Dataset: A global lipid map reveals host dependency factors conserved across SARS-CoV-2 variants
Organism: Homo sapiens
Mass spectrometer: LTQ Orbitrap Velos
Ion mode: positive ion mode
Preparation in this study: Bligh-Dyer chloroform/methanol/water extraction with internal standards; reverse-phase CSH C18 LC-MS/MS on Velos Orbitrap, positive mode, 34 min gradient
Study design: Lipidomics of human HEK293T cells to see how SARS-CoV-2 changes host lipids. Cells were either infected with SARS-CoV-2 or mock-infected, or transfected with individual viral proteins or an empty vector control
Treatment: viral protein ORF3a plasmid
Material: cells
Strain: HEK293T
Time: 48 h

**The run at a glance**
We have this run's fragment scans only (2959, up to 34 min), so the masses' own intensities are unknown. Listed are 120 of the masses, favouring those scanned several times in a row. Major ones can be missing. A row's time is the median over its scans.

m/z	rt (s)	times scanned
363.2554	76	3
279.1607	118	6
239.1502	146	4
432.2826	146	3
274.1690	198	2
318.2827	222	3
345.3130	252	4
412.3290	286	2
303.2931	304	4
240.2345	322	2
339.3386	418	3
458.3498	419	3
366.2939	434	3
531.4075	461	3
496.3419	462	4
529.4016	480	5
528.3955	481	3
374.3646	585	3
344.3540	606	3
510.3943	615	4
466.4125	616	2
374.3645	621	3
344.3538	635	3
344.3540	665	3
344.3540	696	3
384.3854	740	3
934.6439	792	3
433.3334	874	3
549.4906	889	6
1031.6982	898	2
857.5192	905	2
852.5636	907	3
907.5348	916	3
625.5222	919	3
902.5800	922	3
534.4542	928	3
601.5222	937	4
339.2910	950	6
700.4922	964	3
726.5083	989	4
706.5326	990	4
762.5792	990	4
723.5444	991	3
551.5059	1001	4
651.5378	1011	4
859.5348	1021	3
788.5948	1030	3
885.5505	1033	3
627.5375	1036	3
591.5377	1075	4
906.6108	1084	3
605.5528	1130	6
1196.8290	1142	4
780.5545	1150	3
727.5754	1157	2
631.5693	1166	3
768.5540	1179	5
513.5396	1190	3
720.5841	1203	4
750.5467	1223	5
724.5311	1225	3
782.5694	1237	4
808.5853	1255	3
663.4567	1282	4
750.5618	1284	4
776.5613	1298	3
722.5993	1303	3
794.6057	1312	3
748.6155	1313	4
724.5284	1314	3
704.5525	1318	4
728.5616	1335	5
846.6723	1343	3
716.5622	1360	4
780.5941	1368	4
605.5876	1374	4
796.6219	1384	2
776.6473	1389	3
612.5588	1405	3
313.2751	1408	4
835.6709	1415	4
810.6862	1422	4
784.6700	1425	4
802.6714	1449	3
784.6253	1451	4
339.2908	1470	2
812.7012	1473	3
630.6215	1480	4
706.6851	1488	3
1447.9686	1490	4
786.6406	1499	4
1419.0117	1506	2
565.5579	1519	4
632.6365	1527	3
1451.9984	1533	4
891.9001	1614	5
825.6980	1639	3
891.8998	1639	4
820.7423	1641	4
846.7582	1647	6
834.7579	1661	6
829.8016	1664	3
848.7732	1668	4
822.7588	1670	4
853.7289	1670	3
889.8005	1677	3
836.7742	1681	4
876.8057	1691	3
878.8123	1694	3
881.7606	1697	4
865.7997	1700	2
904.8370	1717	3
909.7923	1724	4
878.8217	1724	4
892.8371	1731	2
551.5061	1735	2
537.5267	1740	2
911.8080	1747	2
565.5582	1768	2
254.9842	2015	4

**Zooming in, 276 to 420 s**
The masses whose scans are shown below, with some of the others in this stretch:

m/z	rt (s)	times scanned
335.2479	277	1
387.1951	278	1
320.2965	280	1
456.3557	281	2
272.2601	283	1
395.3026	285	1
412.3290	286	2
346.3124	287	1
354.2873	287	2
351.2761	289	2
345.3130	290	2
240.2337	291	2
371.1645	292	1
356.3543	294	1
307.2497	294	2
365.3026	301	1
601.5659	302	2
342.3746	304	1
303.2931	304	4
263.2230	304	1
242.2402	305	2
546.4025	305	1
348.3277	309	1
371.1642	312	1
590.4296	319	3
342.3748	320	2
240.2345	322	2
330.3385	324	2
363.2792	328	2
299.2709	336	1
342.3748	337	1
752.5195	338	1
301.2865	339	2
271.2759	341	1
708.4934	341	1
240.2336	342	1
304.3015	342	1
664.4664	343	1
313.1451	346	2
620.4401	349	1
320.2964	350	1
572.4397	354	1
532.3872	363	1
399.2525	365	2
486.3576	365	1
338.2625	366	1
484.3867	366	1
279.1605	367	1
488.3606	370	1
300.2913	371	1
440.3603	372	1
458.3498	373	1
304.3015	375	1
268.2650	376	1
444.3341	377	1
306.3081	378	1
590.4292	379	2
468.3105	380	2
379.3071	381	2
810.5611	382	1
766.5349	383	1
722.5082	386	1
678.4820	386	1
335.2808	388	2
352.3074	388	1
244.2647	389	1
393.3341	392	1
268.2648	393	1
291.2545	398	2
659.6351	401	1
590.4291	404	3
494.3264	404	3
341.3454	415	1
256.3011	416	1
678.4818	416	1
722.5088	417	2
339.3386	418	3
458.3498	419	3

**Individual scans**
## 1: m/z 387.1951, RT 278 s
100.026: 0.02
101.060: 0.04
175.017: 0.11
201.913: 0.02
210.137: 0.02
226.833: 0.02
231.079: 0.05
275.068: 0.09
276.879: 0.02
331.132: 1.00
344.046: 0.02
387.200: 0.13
Tentative formulas, best first: C19H32O6P+, score 0.50. Mass differences fit C4H8 to 331.132.

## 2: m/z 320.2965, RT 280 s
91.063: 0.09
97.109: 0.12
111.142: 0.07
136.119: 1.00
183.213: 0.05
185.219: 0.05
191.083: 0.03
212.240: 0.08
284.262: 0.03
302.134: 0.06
Best ion formula, uncertain: C21H38NO+. This scan alone may not settle the call. Some main peaks are unassigned, so the spectrum may be mixed.

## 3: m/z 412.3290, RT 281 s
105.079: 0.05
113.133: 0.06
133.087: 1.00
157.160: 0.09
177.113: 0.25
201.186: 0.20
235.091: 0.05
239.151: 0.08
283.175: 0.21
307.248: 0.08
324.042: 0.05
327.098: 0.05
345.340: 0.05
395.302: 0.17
[M+NH4]+ of C20H42O7; best candidate, uncertain: CCCCCCCCOCCOCCOCCOCCOCCOCCO. (p = 0.52). Class: Organooxygen compounds.
Fragment ions: 113.133 C8H17+; 133.087 C6H13O3+; 157.160 C10H21O+; 177.113 C8H17O4+; 201.186 C12H25O2+; 307.248 C16H35O5+; 395.302 C20H43O7+
Candidates for C20H42O7 [M+NH4]+, with the chance of each: CCCCCCCCOCCOCCOCCOCCOCCOCCO: 0.52; none of these: 0.48

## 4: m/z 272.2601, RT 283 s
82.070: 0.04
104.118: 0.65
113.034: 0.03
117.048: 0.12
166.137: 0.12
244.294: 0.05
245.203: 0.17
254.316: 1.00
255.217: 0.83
Best ion formula, uncertain: C16H34NO2+. Some main peaks are unassigned, so the spectrum may be mixed.

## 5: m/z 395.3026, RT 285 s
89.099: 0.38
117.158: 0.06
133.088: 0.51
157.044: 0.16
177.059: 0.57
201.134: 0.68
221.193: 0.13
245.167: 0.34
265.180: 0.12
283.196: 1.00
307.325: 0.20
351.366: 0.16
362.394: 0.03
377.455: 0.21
Comes out with scan 3, and together they fit one molecule, C20H42O7, as [M+NH4]+ there and [M+H]+ here. So this ion is probably C20H43O7+.

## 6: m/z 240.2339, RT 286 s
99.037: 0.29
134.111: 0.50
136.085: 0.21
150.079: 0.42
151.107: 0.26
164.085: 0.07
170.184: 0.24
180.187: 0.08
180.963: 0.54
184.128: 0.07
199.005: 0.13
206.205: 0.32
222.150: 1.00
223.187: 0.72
Best ion formula, uncertain: C15H30NO+. This scan alone may not settle the call. Some main peaks are unassigned, so the spectrum may be mixed.

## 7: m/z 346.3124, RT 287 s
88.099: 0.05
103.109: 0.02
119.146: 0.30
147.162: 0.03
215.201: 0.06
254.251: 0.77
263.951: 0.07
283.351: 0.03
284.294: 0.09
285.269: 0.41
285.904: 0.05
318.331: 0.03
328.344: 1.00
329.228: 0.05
Best ion formula, uncertain: C23H40NO+. This scan alone may not settle the call. Some main peaks are unassigned, so the spectrum may be mixed.

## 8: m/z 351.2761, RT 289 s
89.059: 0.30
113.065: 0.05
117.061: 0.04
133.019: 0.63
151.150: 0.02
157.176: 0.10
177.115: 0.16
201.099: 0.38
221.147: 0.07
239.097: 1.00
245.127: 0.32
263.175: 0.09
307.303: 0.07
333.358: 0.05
Ion formula C18H39O6+; adduct and structure open. This scan alone may not settle the call. Some main peaks are unassigned, so the spectrum may be mixed.

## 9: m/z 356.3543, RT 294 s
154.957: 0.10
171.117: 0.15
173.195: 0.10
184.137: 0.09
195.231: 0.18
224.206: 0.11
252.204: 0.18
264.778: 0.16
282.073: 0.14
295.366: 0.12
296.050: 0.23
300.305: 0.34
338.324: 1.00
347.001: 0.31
Best ion formula, uncertain: C22H46NO2+. Some main peaks are unassigned, so the spectrum may be mixed.

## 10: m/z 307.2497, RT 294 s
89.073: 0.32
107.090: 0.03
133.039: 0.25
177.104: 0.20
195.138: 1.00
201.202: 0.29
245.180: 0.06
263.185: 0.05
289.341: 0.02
Ion formula C16H35O5+; adduct and structure open. This scan alone may not settle the call. Some main peaks are unassigned, so the spectrum may be mixed.

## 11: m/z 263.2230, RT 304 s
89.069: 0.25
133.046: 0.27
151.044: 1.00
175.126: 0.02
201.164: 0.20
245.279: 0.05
Ion formula C14H31O4+; adduct and structure open. This scan alone may not settle the call. Some main peaks are unassigned, so the spectrum may be mixed.

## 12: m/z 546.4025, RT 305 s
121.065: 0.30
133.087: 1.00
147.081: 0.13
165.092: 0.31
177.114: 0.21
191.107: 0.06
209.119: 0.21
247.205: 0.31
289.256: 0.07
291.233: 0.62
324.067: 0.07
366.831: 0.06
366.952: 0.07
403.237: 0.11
[M+NH4]+ of C29H52O8; a weak lead is CCCCCCCCCc1ccc(OCCOCCOCCOCCOCCOCCOCCO)cc1 or something close to it. (p = 0.51).
Fragment ions: 121.065 C8H9O+; 147.081 C10H11O+; 165.092 C10H13O2+; 191.107 C12H15O2+; 209.119 C12H17O3+; 291.233 C19H31O2+
Candidates for C29H52O8 [M+NH4]+, with the chance of each: CCCCCCCCCc1ccc(OCCOCCOCCOCCOCCOCCOCCO)cc1: 0.21; CCCCCCC(C)(C)c1ccc(OCCOCCOCCOCCOCCOCCOCCO)cc1: 0.17; none of these: 0.62

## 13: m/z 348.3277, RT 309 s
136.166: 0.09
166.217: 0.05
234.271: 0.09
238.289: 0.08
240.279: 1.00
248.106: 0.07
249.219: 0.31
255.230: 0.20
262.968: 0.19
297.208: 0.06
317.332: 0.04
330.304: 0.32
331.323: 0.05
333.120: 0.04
Best ion formula, uncertain: C23H42NO+. This scan alone may not settle the call.

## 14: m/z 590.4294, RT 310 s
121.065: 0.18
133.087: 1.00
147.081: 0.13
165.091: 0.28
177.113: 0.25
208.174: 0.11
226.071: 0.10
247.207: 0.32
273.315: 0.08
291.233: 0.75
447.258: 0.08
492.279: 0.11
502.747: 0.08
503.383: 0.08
[M+NH4]+ of C31H56O9; a weak lead is CCCCCCCCCc1ccc(OCCOCCOCCOCCOCCOCCOCCOCCO)cc1 or something close to it. (p = 0.52).
Fragment ions: 121.065 C8H9O+; 147.081 C10H11O+; 165.091 C10H13O2+; 226.071 C10H12NO5+; 247.207 C17H27O+; 291.233 C19H31O2+
Candidates for C31H56O9 [M+NH4]+, with the chance of each: CCCCCCCCCc1ccc(OCCOCCOCCOCCOCCOCCOCCOCCO)cc1: 0.28; CCC(C)CCC(CC)c1ccc(OCCOCCOCCOCCOCCOCCOCCOCCO)cc1: 0.04; CCCCCCC(C)(C)c1ccc(OCCOCCOCCOCCOCCOCCOCCOCCO)cc1: 0.04; CCCCC(CCCC)c1ccc(OCCOCCOCCOCCOCCOCCOCCOCCO)cc1: 0.03; none of these: 0.61

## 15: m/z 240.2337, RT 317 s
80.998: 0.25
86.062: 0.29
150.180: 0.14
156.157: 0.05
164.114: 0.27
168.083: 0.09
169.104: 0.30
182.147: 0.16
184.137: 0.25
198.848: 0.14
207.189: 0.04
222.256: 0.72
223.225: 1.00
Best ion formula, uncertain: C15H30NO+. This scan alone may not settle the call. Some main peaks are unassigned, so the spectrum may be mixed.

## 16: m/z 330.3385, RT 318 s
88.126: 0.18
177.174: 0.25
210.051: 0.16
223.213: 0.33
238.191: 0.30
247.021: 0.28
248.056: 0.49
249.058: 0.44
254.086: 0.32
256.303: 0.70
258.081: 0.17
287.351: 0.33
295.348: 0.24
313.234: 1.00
Best ion formula, uncertain: C20H44NO2+. Some main peaks are unassigned, so the spectrum may be mixed.

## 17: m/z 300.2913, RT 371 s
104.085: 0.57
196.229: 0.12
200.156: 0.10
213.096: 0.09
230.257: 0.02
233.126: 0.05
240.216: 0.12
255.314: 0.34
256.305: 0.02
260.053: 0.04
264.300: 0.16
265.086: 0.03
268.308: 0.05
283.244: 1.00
Ion formula C18H38NO2+; adduct and structure open. Some main peaks are unassigned, so the spectrum may be mixed.

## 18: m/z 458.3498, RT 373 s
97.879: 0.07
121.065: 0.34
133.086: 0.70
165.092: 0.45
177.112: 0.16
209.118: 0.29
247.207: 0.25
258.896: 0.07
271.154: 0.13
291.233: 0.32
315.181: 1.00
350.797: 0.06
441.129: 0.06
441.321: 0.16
Tentative formulas, best first: C25H48NO6+, score 0.81. Under C25H48NO6+: assigned ions: 315.181 C16H27O6+, 247.207 C17H27O+, 209.118 C12H17O3+, 165.092 C10H13O2+, 121.065 C8H9O+.

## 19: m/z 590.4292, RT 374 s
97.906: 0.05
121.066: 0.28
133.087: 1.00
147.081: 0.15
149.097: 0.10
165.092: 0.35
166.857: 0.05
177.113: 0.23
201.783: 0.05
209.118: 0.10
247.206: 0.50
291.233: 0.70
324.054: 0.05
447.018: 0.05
[M+NH4]+ of C31H56O9; a weak lead is CCCCCCCCCc1ccc(OCCOCCOCCOCCOCCOCCOCCOCCO)cc1 or something close to it. (p = 0.52).
Fragment ions: 121.066 C8H9O+; 147.081 C10H11O+; 149.097 C10H13O+; 165.092 C10H13O2+; 209.118 C12H17O3+; 247.206 C17H27O+; 291.233 C19H31O2+
Candidates for C31H56O9 [M+NH4]+, with the chance of each: CCCCCCCCCc1ccc(OCCOCCOCCOCCOCCOCCOCCOCCO)cc1: 0.29; CCC(C)CCC(CC)c1ccc(OCCOCCOCCOCCOCCOCCOCCOCCO)cc1: 0.04; CCCCCCC(C)(C)c1ccc(OCCOCCOCCOCCOCCOCCOCCOCCO)cc1: 0.04; CCCCC(CCCC)c1ccc(OCCOCCOCCOCCOCCOCCOCCOCCO)cc1: 0.03; none of these: 0.60

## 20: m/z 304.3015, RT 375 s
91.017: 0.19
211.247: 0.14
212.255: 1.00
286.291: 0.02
Ion formula C21H38N+; adduct and structure open. This scan alone may not settle the call. Some main peaks are unassigned, so the spectrum may be mixed.

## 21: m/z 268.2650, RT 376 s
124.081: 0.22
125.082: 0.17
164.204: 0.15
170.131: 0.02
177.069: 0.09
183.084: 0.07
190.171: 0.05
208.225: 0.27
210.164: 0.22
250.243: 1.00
Best ion formula, uncertain: C17H34NO+. This scan alone may not settle the call. Some main peaks are unassigned, so the spectrum may be mixed.

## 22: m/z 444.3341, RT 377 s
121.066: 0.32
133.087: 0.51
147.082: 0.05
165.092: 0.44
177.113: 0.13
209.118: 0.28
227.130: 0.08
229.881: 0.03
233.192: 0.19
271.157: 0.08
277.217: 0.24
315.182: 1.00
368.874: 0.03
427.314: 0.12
[M+NH4]+ of C24H42O6, probably CC(C)(C)CC(C)(C)c1ccc(OCCOCCOCCOCCOCCO)cc1. (p = 0.71). Class: Benzene and substituted derivatives.
Fragment ions: 121.066 C8H9O+; 147.082 C10H11O+; 165.092 C10H13O2+; 209.118 C12H17O3+; 233.192 C16H25O+ from *CCOc1ccc(C(C)(C)CC(C)(C)C)cc1; 315.182 C16H27O6+ from *c1ccc(OCCOCCOCCOCCOCCO)cc1
Candidates for C24H42O6 [M+NH4]+, with the chance of each: CC(C)(C)CC(C)(C)c1ccc(OCCOCCOCCOCCOCCO)cc1: 0.71; CCCCCC(C)(C)c1ccc(OCCOCCOCCOCCOCCO)cc1: 0.04; none of these: 0.25

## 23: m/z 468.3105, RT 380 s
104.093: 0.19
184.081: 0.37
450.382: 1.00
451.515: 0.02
Best ion formula, uncertain: C22H47NO7P+. This scan alone may not settle the call. Some main peaks are unassigned, so the spectrum may be mixed.

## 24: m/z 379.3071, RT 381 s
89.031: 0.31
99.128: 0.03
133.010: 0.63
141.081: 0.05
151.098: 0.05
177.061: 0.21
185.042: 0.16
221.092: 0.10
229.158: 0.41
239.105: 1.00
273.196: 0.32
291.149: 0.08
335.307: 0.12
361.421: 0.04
Ion formula C20H43O6+; adduct and structure open. This scan alone may not settle the call. Some main peaks are unassigned, so the spectrum may be mixed.

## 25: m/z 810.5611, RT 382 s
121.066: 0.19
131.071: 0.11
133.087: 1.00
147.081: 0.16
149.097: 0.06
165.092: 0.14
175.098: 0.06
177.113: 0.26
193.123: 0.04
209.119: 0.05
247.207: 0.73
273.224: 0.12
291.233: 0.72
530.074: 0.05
[M+NH4]+ of C41H76O14; a weak lead is CCCCCCCCCc1ccc(OCCOCCOCCOCCOCCOCCOCCOCCOCCOCCOCCOCCOCCO)cc1 or something close to it. (p = 0.52). Class: Phenol ethers.
Fragment ions: 121.066 C8H9O+; 131.071 C6H11O3+; 133.087 C6H13O3+; 147.081 C10H11O+; 149.097 C10H13O+; 165.092 C10H13O2+; 175.098 C8H15O4+; 177.113 C8H17O4+; 193.123 C12H17O2+; 209.119 C12H17O3+; 247.207 C17H27O+; 273.224 C19H29O+; 291.233 C19H31O2+
Candidates for C41H76O14 [M+NH4]+, with the chance of each: CCCCCCCCCc1ccc(OCCOCCOCCOCCOCCOCCOCCOCCOCCOCCOCCOCCOCCO)cc1: 0.38; CCC(C)CCC(CC)c1ccc(OCCOCCOCCOCCOCCOCCOCCOCCOCCOCCOCCOCCOCCO)cc1: 0.06; CCCCCCC(C)(C)c1ccc(OCCOCCOCCOCCOCCOCCOCCOCCOCCOCCOCCOCCOCCO)cc1: 0.05; CCCCCC(C)(CC)c1ccc(OCCOCCOCCOCCOCCOCCOCCOCCOCCOCCOCCOCCOCCO)cc1: 0.04; none of these: 0.47

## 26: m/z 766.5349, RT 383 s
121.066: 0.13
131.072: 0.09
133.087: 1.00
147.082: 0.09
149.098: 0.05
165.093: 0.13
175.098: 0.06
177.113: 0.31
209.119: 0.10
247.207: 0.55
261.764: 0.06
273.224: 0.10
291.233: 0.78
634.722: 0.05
[M+NH4]+ of C39H72O13; a weak lead is CCCCCCCCCc1ccc(OCCOCCOCCOCCOCCOCCOCCOCCOCCOCCOCCOCCO)cc1 or something close to it. (p = 0.52).
Fragment ions: 121.066 C8H9O+; 131.072 C6H11O3+; 133.087 C6H13O3+; 147.082 C10H11O+; 149.098 C10H13O+; 165.093 C10H13O2+; 175.098 C8H15O4+; 177.113 C8H17O4+; 209.119 C12H17O3+; 247.207 C17H27O+; 273.224 C19H29O+; 291.233 C19H31O2+
Candidates for C39H72O13 [M+NH4]+, with the chance of each: CCCCCCCCCc1ccc(OCCOCCOCCOCCOCCOCCOCCOCCOCCOCCOCCOCCO)cc1: 0.36; CCC(C)CCC(CC)c1ccc(OCCOCCOCCOCCOCCOCCOCCOCCOCCOCCOCCOCCO)cc1: 0.04; CCCCCCC(C)(C)c1ccc(OCCOCCOCCOCCOCCOCCOCCOCCOCCOCCOCCOCCO)cc1: 0.03; none of these: 0.57

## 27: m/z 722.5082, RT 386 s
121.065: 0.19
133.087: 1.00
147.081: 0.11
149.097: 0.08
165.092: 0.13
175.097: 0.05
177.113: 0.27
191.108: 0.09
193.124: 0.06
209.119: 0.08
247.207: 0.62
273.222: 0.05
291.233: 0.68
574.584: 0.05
[M+NH4]+ of C37H68O12; a weak lead is CCCCCCCCCc1ccc(OCCOCCOCCOCCOCCOCCOCCOCCOCCOCCOCCO)cc1 or something close to it. (p = 0.53). Class: Phenol ethers.
Fragment ions: 121.065 C8H9O+; 133.087 C6H13O3+; 147.081 C10H11O+; 149.097 C10H13O+; 165.092 C10H13O2+; 175.097 C8H15O4+; 177.113 C8H17O4+; 191.108 C12H15O2+; 193.124 C12H17O2+; 209.119 C12H17O3+; 247.207 C17H27O+; 273.222 C19H29O+; 291.233 C19H31O2+
Candidates for C37H68O12 [M+NH4]+, with the chance of each: CCCCCCCCCc1ccc(OCCOCCOCCOCCOCCOCCOCCOCCOCCOCCOCCO)cc1: 0.39; CCCCCCC(C)(C)c1ccc(OCCOCCOCCOCCOCCOCCOCCOCCOCCOCCOCCO)cc1: 0.05; CCC(C)CCC(CC)c1ccc(OCCOCCOCCOCCOCCOCCOCCOCCOCCOCCOCCO)cc1: 0.05; CCCCCC(C)(CC)c1ccc(OCCOCCOCCOCCOCCOCCOCCOCCOCCOCCOCCO)cc1: 0.04; none of these: 0.47

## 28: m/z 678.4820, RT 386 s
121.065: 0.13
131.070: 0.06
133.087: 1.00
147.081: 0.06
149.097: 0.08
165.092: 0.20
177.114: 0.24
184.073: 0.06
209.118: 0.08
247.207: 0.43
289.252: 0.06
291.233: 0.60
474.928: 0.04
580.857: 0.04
[M+NH4]+ of C35H64O11; a weak lead is CCCCCCCCCc1ccc(OCCOCCOCCOCCOCCOCCOCCOCCOCCOCCO)cc1 or something close to it. (p = 0.52). Class: Phenol ethers.
Fragment ions: 121.065 C8H9O+; 131.070 C6H11O3+; 133.087 C6H13O3+; 147.081 C10H11O+; 149.097 C10H13O+; 165.092 C10H13O2+; 177.114 C8H17O4+; 209.118 C12H17O3+; 247.207 C17H27O+; 291.233 C19H31O2+
Candidates for C35H64O11 [M+NH4]+, with the chance of each: CCCCCCCCCc1ccc(OCCOCCOCCOCCOCCOCCOCCOCCOCCOCCO)cc1: 0.34; CC(C)CC(C)CC(C)c1ccc(OCCOCCOCCOCCOCCOCCOCCOCCOCCOCCO)cc1: 0.06; CCC(C)CCC(CC)c1ccc(OCCOCCOCCOCCOCCOCCOCCOCCOCCOCCO)cc1: 0.06; CCCCCCC(C)(C)c1ccc(OCCOCCOCCOCCOCCOCCOCCOCCOCCOCCO)cc1: 0.04; CC(C)CCCCCCc1ccc(OCCOCCOCCOCCOCCOCCOCCOCCOCCOCCO)cc1: 0.03; none of these: 0.47

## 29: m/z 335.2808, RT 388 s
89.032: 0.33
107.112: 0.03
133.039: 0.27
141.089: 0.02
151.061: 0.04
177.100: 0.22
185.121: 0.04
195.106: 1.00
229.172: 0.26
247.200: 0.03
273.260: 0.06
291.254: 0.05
Ion formula C18H39O5+; adduct and structure open. This scan alone may not settle the call. Some main peaks are unassigned, so the spectrum may be mixed.

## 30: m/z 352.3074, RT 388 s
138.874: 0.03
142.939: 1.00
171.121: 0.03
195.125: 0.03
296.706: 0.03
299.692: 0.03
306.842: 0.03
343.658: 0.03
Best ion formula, uncertain: C18H42NO5+. This ion alone may not settle the call. Some main peaks are unassigned, so the spectrum may be mixed.

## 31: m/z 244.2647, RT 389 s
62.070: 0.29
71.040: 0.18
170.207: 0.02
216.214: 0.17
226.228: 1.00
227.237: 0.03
Best ion formula, uncertain: C15H34NO+.

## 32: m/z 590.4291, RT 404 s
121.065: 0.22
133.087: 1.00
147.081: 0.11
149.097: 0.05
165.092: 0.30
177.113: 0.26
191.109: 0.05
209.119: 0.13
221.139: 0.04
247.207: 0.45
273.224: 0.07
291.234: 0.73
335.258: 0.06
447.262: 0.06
[M+NH4]+ of C31H56O9; a weak lead is CCCCCCCCCc1ccc(OCCOCCOCCOCCOCCOCCOCCOCCO)cc1 or something close to it. (p = 0.52).
Fragment ions: 121.065 C8H9O+; 147.081 C10H11O+; 149.097 C10H13O+; 165.092 C10H13O2+; 191.109 C12H15O2+; 209.119 C12H17O3+; 247.207 C17H27O+; 291.234 C19H31O2+; 447.262 C22H39O9+
Candidates for C31H56O9 [M+NH4]+, with the chance of each: CCCCCCCCCc1ccc(OCCOCCOCCOCCOCCOCCOCCOCCO)cc1: 0.32; CCCCCCC(C)(C)c1ccc(OCCOCCOCCOCCOCCOCCOCCOCCO)cc1: 0.06; CCC(C)CCC(CC)c1ccc(OCCOCCOCCOCCOCCOCCOCCOCCO)cc1: 0.04; CCCCC(CCCC)c1ccc(OCCOCCOCCOCCOCCOCCOCCOCCO)cc1: 0.04; CCCCCC(C)(CC)c1ccc(OCCOCCOCCOCCOCCOCCOCCOCCO)cc1: 0.03; none of these: 0.51

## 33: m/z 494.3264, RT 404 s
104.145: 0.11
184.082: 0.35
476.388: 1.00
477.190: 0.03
Ion formula C24H49NO7P+; adduct and structure open. Some main peaks are unassigned, so the spectrum may be mixed.

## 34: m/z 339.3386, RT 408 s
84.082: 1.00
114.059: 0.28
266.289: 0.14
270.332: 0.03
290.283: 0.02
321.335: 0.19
Ion formula C21H43N2O+; adduct and structure open. This scan alone may not settle the call. (p = 0.93).
Fragment ions: 84.082 C5H10N+

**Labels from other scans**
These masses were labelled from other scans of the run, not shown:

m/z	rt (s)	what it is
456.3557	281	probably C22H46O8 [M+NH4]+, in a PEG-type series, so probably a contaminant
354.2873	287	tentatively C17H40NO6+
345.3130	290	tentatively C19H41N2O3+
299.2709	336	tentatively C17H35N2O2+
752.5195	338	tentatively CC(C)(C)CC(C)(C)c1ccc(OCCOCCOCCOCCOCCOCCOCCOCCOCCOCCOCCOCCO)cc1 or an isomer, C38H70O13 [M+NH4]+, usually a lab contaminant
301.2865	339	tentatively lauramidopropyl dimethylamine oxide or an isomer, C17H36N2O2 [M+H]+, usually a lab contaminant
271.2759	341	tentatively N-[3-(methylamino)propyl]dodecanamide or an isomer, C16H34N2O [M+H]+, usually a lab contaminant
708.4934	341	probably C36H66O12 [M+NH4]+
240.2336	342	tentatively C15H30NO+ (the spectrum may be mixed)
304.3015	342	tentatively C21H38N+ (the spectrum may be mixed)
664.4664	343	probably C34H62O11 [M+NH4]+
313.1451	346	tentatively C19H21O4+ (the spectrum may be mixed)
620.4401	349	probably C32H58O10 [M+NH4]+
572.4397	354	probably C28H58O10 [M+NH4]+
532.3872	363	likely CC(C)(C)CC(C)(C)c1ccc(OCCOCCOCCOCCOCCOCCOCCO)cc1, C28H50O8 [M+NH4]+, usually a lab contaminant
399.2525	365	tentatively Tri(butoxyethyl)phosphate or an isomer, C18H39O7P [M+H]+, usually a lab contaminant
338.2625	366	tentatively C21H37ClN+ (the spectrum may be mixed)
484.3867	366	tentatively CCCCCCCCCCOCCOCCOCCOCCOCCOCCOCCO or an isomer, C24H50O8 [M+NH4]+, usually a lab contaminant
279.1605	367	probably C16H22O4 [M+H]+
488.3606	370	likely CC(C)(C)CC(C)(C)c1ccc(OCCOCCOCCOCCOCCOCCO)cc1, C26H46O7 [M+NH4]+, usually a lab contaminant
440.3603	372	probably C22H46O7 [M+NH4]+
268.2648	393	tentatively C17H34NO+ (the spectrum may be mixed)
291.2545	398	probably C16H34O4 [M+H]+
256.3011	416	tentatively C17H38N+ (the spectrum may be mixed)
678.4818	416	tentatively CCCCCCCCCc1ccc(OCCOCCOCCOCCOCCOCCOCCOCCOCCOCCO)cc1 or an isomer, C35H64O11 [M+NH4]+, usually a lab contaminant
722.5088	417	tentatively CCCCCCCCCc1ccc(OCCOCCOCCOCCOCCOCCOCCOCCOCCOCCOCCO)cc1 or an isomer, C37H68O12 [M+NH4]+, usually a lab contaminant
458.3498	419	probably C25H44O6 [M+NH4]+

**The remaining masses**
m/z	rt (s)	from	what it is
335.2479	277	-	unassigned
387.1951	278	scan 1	unassigned
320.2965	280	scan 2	tentatively C21H38NO+ (the spectrum may be mixed)
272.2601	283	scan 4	tentatively C16H34NO2+ (the spectrum may be mixed)
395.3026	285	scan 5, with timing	probably [M+H]+ of the molecule that gives 412.3290 (tentatively CCCCCCCCOCCOCCOCCOCCOCCOCCO), usually a lab contaminant
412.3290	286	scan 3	tentatively CCCCCCCCOCCOCCOCCOCCOCCOCCO, C20H42O7 [M+NH4]+, usually a lab contaminant
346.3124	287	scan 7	tentatively C23H40NO+ (the spectrum may be mixed)
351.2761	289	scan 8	probably C18H39O6+ (the spectrum may be mixed)
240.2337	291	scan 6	tentatively C15H30NO+ (the spectrum may be mixed)
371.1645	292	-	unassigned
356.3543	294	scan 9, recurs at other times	tentatively C22H46NO2+ (the spectrum may be mixed) (perhaps background, or a peak's tail)
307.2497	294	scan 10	probably C16H35O5+ (the spectrum may be mixed)
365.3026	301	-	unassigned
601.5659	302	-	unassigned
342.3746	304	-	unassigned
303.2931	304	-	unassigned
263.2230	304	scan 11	probably C14H31O4+ (the spectrum may be mixed)
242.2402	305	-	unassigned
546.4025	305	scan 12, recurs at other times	tentatively CCCCCCCCCc1ccc(OCCOCCOCCOCCOCCOCCOCCO)cc1 or an isomer, C29H52O8 [M+NH4]+, usually a lab contaminant (perhaps background, or a peak's tail)
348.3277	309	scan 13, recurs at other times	tentatively C23H42NO+ (perhaps background, or a peak's tail)
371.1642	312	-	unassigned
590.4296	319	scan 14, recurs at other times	tentatively CCCCCCCCCc1ccc(OCCOCCOCCOCCOCCOCCOCCOCCO)cc1 or an isomer, C31H56O9 [M+NH4]+, usually a lab contaminant (perhaps background, or a peak's tail)
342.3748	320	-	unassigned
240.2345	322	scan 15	tentatively C15H30NO+ (the spectrum may be mixed)
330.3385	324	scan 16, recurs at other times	tentatively C20H44NO2+ (the spectrum may be mixed) (perhaps background, or a peak's tail)
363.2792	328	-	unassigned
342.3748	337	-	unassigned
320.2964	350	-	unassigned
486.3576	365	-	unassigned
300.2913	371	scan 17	probably C18H38NO2+ (the spectrum may be mixed)
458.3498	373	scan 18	unassigned
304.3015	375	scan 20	probably C21H38N+ (the spectrum may be mixed)
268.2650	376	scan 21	tentatively C17H34NO+ (the spectrum may be mixed)
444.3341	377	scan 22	likely CC(C)(C)CC(C)(C)c1ccc(OCCOCCOCCOCCOCCO)cc1, C24H42O6 [M+NH4]+, usually a lab contaminant
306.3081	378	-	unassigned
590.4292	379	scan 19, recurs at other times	tentatively CCCCCCCCCc1ccc(OCCOCCOCCOCCOCCOCCOCCOCCO)cc1 or an isomer, C31H56O9 [M+NH4]+, usually a lab contaminant (perhaps background, or a peak's tail)
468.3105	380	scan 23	tentatively C22H47NO7P+ (the spectrum may be mixed)
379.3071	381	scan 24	probably C20H43O6+ (the spectrum may be mixed)
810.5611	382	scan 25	tentatively CCCCCCCCCc1ccc(OCCOCCOCCOCCOCCOCCOCCOCCOCCOCCOCCOCCOCCO)cc1 or an isomer, C41H76O14 [M+NH4]+, usually a lab contaminant
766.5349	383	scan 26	tentatively CCCCCCCCCc1ccc(OCCOCCOCCOCCOCCOCCOCCOCCOCCOCCOCCOCCO)cc1 or an isomer, C39H72O13 [M+NH4]+, usually a lab contaminant
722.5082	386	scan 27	tentatively CCCCCCCCCc1ccc(OCCOCCOCCOCCOCCOCCOCCOCCOCCOCCOCCO)cc1 or an isomer, C37H68O12 [M+NH4]+, usually a lab contaminant
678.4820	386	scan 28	tentatively CCCCCCCCCc1ccc(OCCOCCOCCOCCOCCOCCOCCOCCOCCOCCO)cc1 or an isomer, C35H64O11 [M+NH4]+, usually a lab contaminant
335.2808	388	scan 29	probably C18H39O5+ (the spectrum may be mixed)
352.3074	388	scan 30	tentatively C18H42NO5+ (the spectrum may be mixed)
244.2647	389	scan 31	tentatively C15H34NO+
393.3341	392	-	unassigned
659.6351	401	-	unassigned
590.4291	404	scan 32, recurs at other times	tentatively CCCCCCCCCc1ccc(OCCOCCOCCOCCOCCOCCOCCOCCO)cc1 or an isomer, C31H56O9 [M+NH4]+, usually a lab contaminant (perhaps background, or a peak's tail)
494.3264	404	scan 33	probably C24H49NO7P+ (the spectrum may be mixed)
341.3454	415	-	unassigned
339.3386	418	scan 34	probably C21H43N2O+

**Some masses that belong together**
- At 286 s, 2 masses probably come from one molecule, tentatively CCCCCCCCOCCOCCOCCOCCOCCOCCO (C20H42O7), usually a lab contaminant: 412.3290 [M+NH4]+ and 395.3026 [M+H]+.